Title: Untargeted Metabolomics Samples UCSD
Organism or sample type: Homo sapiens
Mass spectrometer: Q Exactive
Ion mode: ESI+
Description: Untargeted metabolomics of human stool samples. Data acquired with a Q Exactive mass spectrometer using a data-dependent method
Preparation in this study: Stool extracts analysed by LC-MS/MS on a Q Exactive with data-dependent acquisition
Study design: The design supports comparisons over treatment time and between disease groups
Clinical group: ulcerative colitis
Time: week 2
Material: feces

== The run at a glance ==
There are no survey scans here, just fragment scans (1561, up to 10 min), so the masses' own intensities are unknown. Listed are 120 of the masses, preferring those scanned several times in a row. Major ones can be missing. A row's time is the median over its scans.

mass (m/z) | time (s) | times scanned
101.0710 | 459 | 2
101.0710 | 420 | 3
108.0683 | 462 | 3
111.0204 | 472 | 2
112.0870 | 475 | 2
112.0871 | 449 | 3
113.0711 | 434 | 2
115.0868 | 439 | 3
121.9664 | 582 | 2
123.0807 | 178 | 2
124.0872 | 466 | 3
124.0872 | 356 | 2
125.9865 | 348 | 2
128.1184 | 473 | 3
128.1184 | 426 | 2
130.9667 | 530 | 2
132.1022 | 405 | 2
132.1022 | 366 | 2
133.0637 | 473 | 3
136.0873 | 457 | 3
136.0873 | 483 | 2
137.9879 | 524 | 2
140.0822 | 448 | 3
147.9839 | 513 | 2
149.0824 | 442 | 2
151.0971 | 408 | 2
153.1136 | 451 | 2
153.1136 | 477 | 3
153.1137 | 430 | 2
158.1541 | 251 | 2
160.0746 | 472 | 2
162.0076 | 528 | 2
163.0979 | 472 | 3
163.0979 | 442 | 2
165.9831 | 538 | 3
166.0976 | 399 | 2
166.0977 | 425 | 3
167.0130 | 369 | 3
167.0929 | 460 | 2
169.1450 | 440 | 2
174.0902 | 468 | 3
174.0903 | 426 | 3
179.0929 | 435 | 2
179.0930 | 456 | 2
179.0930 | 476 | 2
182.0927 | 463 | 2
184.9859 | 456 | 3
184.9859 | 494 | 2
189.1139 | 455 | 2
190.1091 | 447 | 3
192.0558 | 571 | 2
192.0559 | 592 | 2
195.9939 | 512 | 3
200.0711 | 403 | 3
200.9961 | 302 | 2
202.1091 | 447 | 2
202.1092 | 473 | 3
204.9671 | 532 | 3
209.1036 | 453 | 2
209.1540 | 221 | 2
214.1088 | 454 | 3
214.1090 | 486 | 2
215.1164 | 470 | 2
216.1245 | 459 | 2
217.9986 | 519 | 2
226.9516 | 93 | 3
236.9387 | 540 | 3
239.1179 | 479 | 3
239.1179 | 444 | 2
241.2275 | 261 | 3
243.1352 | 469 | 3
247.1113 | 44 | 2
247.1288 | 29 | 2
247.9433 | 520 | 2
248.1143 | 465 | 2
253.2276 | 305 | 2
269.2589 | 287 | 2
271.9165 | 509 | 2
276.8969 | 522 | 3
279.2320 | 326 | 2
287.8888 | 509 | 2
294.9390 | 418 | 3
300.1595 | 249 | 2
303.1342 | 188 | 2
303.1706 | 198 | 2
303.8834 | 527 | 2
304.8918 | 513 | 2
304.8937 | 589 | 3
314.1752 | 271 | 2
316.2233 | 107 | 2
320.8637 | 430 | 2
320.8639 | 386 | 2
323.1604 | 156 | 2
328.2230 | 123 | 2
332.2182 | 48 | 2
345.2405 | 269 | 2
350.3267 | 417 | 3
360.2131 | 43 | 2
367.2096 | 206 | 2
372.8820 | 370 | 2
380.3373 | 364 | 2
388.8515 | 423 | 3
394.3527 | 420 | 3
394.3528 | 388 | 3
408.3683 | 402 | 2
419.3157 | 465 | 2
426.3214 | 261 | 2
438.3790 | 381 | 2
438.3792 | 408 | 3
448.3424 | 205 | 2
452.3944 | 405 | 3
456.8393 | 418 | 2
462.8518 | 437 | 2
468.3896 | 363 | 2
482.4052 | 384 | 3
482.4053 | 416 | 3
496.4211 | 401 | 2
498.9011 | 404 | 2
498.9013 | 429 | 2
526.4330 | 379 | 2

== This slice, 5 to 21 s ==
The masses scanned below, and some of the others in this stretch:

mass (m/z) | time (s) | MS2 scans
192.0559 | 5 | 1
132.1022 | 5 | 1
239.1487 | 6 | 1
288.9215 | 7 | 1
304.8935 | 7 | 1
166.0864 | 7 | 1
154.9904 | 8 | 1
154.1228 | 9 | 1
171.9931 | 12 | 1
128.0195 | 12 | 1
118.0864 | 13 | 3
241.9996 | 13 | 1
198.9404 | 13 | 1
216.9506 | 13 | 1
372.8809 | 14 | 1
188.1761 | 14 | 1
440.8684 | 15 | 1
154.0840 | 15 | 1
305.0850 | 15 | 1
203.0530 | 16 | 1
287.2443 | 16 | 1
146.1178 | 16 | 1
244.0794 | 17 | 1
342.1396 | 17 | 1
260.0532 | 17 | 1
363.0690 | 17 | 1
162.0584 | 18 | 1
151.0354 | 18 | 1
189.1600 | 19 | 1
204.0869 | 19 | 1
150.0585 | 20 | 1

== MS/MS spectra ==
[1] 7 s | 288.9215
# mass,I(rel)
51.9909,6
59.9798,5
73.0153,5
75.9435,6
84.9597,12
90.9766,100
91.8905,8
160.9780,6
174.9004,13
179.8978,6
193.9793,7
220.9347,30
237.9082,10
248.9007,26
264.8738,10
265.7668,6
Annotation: Reads as inorganic or metal-containing ion.

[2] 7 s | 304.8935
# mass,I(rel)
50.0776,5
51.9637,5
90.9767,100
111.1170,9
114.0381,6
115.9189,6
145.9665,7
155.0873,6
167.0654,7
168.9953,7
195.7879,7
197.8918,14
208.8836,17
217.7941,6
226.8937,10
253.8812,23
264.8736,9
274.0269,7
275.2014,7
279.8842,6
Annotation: Reads as inorganic or metal-containing ion.

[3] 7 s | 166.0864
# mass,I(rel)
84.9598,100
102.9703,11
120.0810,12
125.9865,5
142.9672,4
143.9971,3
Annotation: Composition C9H12NO2+; not identified further. Some main peaks are unassigned, so the spectrum may be mixed.

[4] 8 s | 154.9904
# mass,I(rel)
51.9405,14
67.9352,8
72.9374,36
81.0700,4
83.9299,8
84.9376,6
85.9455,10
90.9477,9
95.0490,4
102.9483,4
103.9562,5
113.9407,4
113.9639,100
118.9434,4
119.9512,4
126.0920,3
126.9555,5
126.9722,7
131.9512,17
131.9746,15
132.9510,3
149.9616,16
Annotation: Reads as inorganic or metal-containing ion.

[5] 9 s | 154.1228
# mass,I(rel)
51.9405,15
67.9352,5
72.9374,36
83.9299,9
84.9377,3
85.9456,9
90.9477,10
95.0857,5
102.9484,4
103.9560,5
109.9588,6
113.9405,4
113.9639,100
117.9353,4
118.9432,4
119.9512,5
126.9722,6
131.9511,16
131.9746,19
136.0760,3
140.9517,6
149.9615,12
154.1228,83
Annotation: Reads as inorganic or metal-containing ion.

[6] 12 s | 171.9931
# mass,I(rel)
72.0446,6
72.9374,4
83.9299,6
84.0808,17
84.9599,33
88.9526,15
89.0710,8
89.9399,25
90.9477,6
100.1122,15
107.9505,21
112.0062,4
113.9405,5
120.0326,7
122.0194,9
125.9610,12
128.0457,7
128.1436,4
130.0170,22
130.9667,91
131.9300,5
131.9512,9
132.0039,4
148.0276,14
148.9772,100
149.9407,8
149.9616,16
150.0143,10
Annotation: Reads as inorganic or metal-containing ion.

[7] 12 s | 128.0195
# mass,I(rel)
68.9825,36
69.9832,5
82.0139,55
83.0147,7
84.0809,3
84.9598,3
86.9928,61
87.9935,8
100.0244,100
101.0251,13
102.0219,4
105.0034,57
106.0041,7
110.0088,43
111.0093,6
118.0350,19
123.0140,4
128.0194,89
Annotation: Likely magnesium adduct ion: MgC3H6NO3+.

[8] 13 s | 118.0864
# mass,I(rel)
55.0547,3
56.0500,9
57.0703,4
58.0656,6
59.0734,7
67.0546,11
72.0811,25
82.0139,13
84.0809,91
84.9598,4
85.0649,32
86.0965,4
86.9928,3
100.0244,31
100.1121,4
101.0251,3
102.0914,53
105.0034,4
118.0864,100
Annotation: Composition C5H12NO2+; not identified further.

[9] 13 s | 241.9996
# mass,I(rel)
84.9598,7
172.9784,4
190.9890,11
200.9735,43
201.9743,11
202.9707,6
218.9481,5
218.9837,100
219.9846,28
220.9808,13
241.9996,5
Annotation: Reads as inorganic or metal-containing ion.

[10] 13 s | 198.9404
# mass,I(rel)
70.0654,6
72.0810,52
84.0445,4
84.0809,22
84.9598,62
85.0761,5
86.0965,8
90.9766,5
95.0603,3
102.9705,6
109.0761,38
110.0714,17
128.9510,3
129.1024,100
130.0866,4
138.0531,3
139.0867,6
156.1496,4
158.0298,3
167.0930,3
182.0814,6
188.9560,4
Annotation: Unassigned.

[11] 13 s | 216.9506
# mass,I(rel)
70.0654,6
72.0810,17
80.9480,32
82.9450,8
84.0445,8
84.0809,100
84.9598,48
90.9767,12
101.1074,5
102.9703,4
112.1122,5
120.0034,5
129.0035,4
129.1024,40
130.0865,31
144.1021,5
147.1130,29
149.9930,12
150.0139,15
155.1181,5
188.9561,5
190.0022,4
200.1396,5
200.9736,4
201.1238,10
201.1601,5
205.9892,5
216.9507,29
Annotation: Reads as inorganic or metal-containing ion. This scan alone may not settle the call.

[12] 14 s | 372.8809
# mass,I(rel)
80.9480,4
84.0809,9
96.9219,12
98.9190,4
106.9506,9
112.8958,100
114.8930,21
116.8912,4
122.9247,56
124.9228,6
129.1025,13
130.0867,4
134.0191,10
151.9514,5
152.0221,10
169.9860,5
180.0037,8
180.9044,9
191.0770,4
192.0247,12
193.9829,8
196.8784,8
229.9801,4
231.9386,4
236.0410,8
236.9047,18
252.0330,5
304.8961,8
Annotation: Reads as inorganic or metal-containing ion.

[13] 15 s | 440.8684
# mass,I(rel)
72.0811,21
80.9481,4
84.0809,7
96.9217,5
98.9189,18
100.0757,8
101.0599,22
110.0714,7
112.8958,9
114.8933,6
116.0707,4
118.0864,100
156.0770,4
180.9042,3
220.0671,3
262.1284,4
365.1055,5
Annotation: By mass alone: 118.0864 C5H12NO2+, 110.0714 C5H8N3+, 101.0599 C5H9O2+, 100.0757 C5H10NO+, 84.0809 C5H10N+, 72.0811 C4H10N+.

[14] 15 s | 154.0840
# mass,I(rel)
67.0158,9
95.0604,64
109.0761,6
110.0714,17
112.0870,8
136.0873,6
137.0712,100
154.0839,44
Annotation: Composition C6H13NNaO2+; not identified further. Another ion of the same compound would help confirm this. Some main peaks are unassigned, so the spectrum may be mixed.

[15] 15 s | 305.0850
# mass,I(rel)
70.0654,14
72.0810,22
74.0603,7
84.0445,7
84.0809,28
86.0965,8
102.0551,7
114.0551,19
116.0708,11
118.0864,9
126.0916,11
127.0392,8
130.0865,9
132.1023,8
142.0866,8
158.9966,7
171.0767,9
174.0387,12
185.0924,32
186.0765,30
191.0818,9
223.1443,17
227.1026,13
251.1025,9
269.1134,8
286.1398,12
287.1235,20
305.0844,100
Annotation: By mass alone: 171.0767 C7H11N2O3+, 142.0866 C7H12NO2+, 130.0865 C6H12NO2+, 127.0392 C6H7O3+, 126.0916 C7H12NO+, 118.0864 C5H12NO2+, 116.0708 C5H10NO2+, 114.0551 C5H8NO2+, 102.0551 C4H8NO2+, 86.0965 C5H12N+, 84.0809 C5H10N+, 84.0445 C4H6NO+, 74.0603 C3H8NO+, 72.0810 C4H10N+, 70.0654 C4H8N+. Commonly read as 86.0965 (leucine or isoleucine immonium), 84.0809 (lysine or pipecolate immonium), 84.0445 (glutamate or glutamine fragment), though other structures fit.

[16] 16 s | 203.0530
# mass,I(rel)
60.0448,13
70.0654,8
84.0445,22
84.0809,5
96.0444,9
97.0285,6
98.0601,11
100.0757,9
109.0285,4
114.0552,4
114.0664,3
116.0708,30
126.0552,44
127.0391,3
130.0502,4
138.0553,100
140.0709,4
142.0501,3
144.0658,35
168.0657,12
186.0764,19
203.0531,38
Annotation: Composition C6H12NaO6+; not identified further. May be an in-source fragment. Some main peaks are unassigned, so the spectrum may be mixed.

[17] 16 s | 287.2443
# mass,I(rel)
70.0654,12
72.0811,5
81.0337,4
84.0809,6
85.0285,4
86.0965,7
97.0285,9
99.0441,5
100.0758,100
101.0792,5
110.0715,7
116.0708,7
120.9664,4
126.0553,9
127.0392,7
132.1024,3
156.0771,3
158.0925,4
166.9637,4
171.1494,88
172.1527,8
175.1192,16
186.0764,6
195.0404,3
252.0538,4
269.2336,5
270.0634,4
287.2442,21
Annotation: [M+H]+ of C14H30N4O2; best candidate, uncertain: N1,N12-Diacetylspermine, CC(=O)NCCCNCCCCNCCCNC(C)=O. Likely class: Carboximidic acids and derivatives.
Ranked candidates for C14H30N4O2 [M+H]+:
- 0.70 N1,N12-Diacetylspermine, CC(=O)NCCCNCCCCNCCCNC(C)=O
- 0.30 not listed
Fragment ions:
- 70.0654 = C4H8N+
- 72.0811 = C4H10N+
- 84.0809 = C5H10N+
- 86.0965 = C5H12N+
- 97.0285 = C5H5O2+
- 99.0441 = C5H7O2+
- 100.0758 = C5H10NO+
- 110.0715 = C5H8N3+
- 116.0708 = C5H10NO2+
- 126.0553 = C6H8NO2+
- 171.1494 = C9H19N2O+
- 175.1192 = C6H15N4O2+
- 269.2336 = C14H29N4O+ loss of H2O
- 287.2442 = C14H31N4O2+ precursor

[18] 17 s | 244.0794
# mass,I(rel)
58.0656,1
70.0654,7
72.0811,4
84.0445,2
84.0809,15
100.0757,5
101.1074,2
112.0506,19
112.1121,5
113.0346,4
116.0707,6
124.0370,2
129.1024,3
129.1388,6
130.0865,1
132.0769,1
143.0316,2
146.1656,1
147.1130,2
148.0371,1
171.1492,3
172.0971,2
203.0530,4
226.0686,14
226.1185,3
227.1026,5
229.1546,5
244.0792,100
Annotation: Likely formula C8H15NO6 ([M+Na]+, ion C8H15NNaO6+). Likely class: Organooxygen compounds.
Ranked candidates for C8H15NO6 [M+Na]+:
- 0.25 N-acetylglucosamine, CC(=O)NC1C(O)OC(CO)C(O)C1O
- 0.14 CN(C=O)C1C(O)OC(CO)C(O)C1O
- 0.09 N-Acetyl-D-Mannosamine, CC(=O)NC(C=O)C(O)C(O)C(O)CO
- 0.52 not listed
Fragment ions:
- 58.0656 = C3H8N+
- 70.0654 = C4H8N+
- 72.0811 = C4H10N+
- 84.0445 = C4H6NO+
- 84.0809 = C5H10N+
- 100.0757 = C5H10NO+
- 116.0707 = C5H10NO2+
- 124.0370 = C4H7NNaO2+
- 130.0865 = C6H12NO2+
- 143.0316 = C4H8NaO4+
- 203.0530 = C6H12NaO6+ loss of C2H3N
- 226.0686 = C8H13NNaO5+ loss of H2O
- 244.0792 = C8H15NNaO6+ precursor

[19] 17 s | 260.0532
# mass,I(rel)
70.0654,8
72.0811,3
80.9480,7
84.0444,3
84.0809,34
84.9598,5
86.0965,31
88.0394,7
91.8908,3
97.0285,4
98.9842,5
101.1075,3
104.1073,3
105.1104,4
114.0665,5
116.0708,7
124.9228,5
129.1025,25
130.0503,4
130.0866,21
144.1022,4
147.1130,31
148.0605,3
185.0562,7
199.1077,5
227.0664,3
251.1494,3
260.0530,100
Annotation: Elutes with scan 18, and the two masses fit one molecule, C8H15NO6, as [M+Na]+ there and [M+K]+ here. So this ion is probably C8H15KNO6+.
Fragment ions:
- 70.0654 = C4H8N+
- 72.0811 = C4H10N+
- 84.0444 = C4H6NO+
- 84.0809 = C5H10N+
- 86.0965 = C5H12N+
- 88.0394 = C3H6NO2+
- 97.0285 = C5H5O2+
- 98.9842 = C2H4KO2+
- 104.1073 = C5H14NO+
- 116.0708 = C5H10NO2+
- 130.0503 = C5H8NO3+
- 130.0866 = C6H12NO2+
- 148.0605 = C5H10NO4+
- 260.0530 = C8H15KNO6+ precursor

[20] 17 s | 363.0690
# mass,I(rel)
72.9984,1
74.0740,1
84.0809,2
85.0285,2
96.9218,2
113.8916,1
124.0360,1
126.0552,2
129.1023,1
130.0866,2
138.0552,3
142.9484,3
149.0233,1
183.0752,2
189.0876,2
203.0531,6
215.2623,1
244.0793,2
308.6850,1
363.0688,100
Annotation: By mass alone: 138.0552 C7H8NO2+, 130.0866 C6H12NO2+, 129.1023 C6H13N2O+, 126.0552 C6H8NO2+, 85.0285 C4H5O2+, 84.0809 C5H10N+. Commonly read as 84.0809 (lysine or pipecolate immonium), though other structures fit.

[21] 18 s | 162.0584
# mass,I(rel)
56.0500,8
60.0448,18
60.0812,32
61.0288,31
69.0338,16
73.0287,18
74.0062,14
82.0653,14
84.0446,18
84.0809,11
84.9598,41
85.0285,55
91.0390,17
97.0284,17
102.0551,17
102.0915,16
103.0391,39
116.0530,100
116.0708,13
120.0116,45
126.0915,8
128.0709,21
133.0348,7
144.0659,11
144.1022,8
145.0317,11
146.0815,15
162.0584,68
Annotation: Likely formula C6H11NO2S ([M+H]+, ion C6H12NO2S+).
Ranked candidates for C6H11NO2S [M+H]+:
- 0.30 S-allyl-L-cysteine, C=CCSCC(N)C(=O)O
- 0.04 6-methylthiomorpholine-3-carboxylic acid, CC1CNC(C(=O)O)CS1
- 0.66 not listed
Fragment ions:
- 56.0500 = C3H6N+
- 60.0448 = C2H6NO+
- 60.0812 = C3H10N+
- 61.0288 = C2H5O2+
- 69.0338 = C4H5O+ loss of C2H7NOS
- 73.0287 = C3H5O2+ loss of C3H7NS
- 74.0062 = C2H4NS+ loss of C4H8O2
- 82.0653 = C5H8N+ loss of CH4O2S
- 84.0446 = C4H6NO+ loss of C2H6OS
- 84.0809 = C5H10N+ loss of CH2O2S
- 85.0285 = C4H5O2+ loss of C2H7NS
- 97.0284 = C5H5O2+
- 102.0551 = C4H8NO2+ loss of C2H4S
- 102.0915 = C5H12NO+ loss of COS
- 116.0530 = C5H10NS+ loss of CH2O2
- 116.0708 = C5H10NO2+ loss of CH2S
- 120.0116 = C3H6NO2S+ loss of C3H6
- 128.0709 = C6H10NO2+ loss of H2S
- 145.0317 = C6H9O2S+ loss of NH3
- 162.0584 = C6H12NO2S+ precursor

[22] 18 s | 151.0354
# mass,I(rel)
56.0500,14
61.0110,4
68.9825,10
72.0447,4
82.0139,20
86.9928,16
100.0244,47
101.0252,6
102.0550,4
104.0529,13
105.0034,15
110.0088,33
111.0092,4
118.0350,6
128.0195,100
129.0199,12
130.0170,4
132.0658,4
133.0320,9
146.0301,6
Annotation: Likely magnesium adduct ion: MgC5H7N2O2+.

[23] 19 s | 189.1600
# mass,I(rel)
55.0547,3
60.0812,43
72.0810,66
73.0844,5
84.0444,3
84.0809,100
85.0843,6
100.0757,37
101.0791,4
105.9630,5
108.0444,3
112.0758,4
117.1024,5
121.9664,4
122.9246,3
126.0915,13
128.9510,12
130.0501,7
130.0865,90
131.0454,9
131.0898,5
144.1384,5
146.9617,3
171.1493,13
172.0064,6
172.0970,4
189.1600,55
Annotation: Composition C9H21N2O2+; not identified further.
Fragment ions:
- 60.0812 = C3H10N+
- 72.0810 = C4H10N+
- 84.0809 = C5H10N+
- 100.0757 = C5H10NO+ loss of C4H11NO
- 117.1024 = C5H13N2O+ loss of C4H8O
- 126.0915 = C7H12NO+
- 130.0865 = C6H12NO2+ loss of C3H9N
- 144.1384 = C8H18NO+ loss of CH3NO
- 171.1493 = C9H19N2O+ loss of H2O
- 189.1600 = C9H21N2O2+ precursor

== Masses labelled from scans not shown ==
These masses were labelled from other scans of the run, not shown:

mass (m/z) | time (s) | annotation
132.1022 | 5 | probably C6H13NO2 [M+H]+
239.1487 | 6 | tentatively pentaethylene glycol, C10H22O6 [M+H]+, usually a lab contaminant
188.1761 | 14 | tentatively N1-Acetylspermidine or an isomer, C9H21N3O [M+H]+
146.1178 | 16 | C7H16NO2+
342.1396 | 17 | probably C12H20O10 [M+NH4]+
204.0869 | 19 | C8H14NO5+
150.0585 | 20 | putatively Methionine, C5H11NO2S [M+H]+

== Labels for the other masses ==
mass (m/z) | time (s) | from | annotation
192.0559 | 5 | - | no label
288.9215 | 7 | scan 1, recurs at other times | probably an inorganic or metal-containing ion (perhaps background, or a peak's tail)
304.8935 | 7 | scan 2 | probably an inorganic or metal-containing ion
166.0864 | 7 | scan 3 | probably C9H12NO2+ (the spectrum may be mixed)
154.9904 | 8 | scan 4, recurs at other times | probably an inorganic or metal-containing ion (perhaps background, or a peak's tail)
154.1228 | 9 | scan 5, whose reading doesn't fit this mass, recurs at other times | no label (perhaps background, or a peak's tail)
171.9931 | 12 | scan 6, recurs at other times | probably an inorganic or metal-containing ion (perhaps background, or a peak's tail)
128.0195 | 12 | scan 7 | probably a magnesium adduct ion
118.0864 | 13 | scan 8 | probably C5H12NO2+
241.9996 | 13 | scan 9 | probably an inorganic or metal-containing ion
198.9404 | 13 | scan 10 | no label
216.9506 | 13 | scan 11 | probably an inorganic or metal-containing ion
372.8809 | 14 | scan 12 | probably an inorganic or metal-containing ion
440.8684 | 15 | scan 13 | no label
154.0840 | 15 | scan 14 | probably C6H13NNaO2+ (the spectrum may be mixed)
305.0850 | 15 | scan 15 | no label
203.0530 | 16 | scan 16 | probably C6H12NaO6+ (the spectrum may be mixed)
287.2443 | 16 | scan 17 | tentatively N1,N12-Diacetylspermine, C14H30N4O2 [M+H]+
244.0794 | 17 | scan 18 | probably C8H15NO6 [M+Na]+
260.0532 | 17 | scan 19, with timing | probably [M+K]+ of the molecule that gives 244.0794 (C8H15NO6)
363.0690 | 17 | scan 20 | no label
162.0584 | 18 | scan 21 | probably C6H11NO2S [M+H]+
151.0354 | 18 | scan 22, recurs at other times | probably a magnesium adduct ion (perhaps background, or a peak's tail)
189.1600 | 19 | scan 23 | C9H21N2O2+

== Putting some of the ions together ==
- At 17 s, 2 masses probably come from one molecule, C8H15NO6: 244.0794 [M+Na]+ and 260.0532 [M+K]+.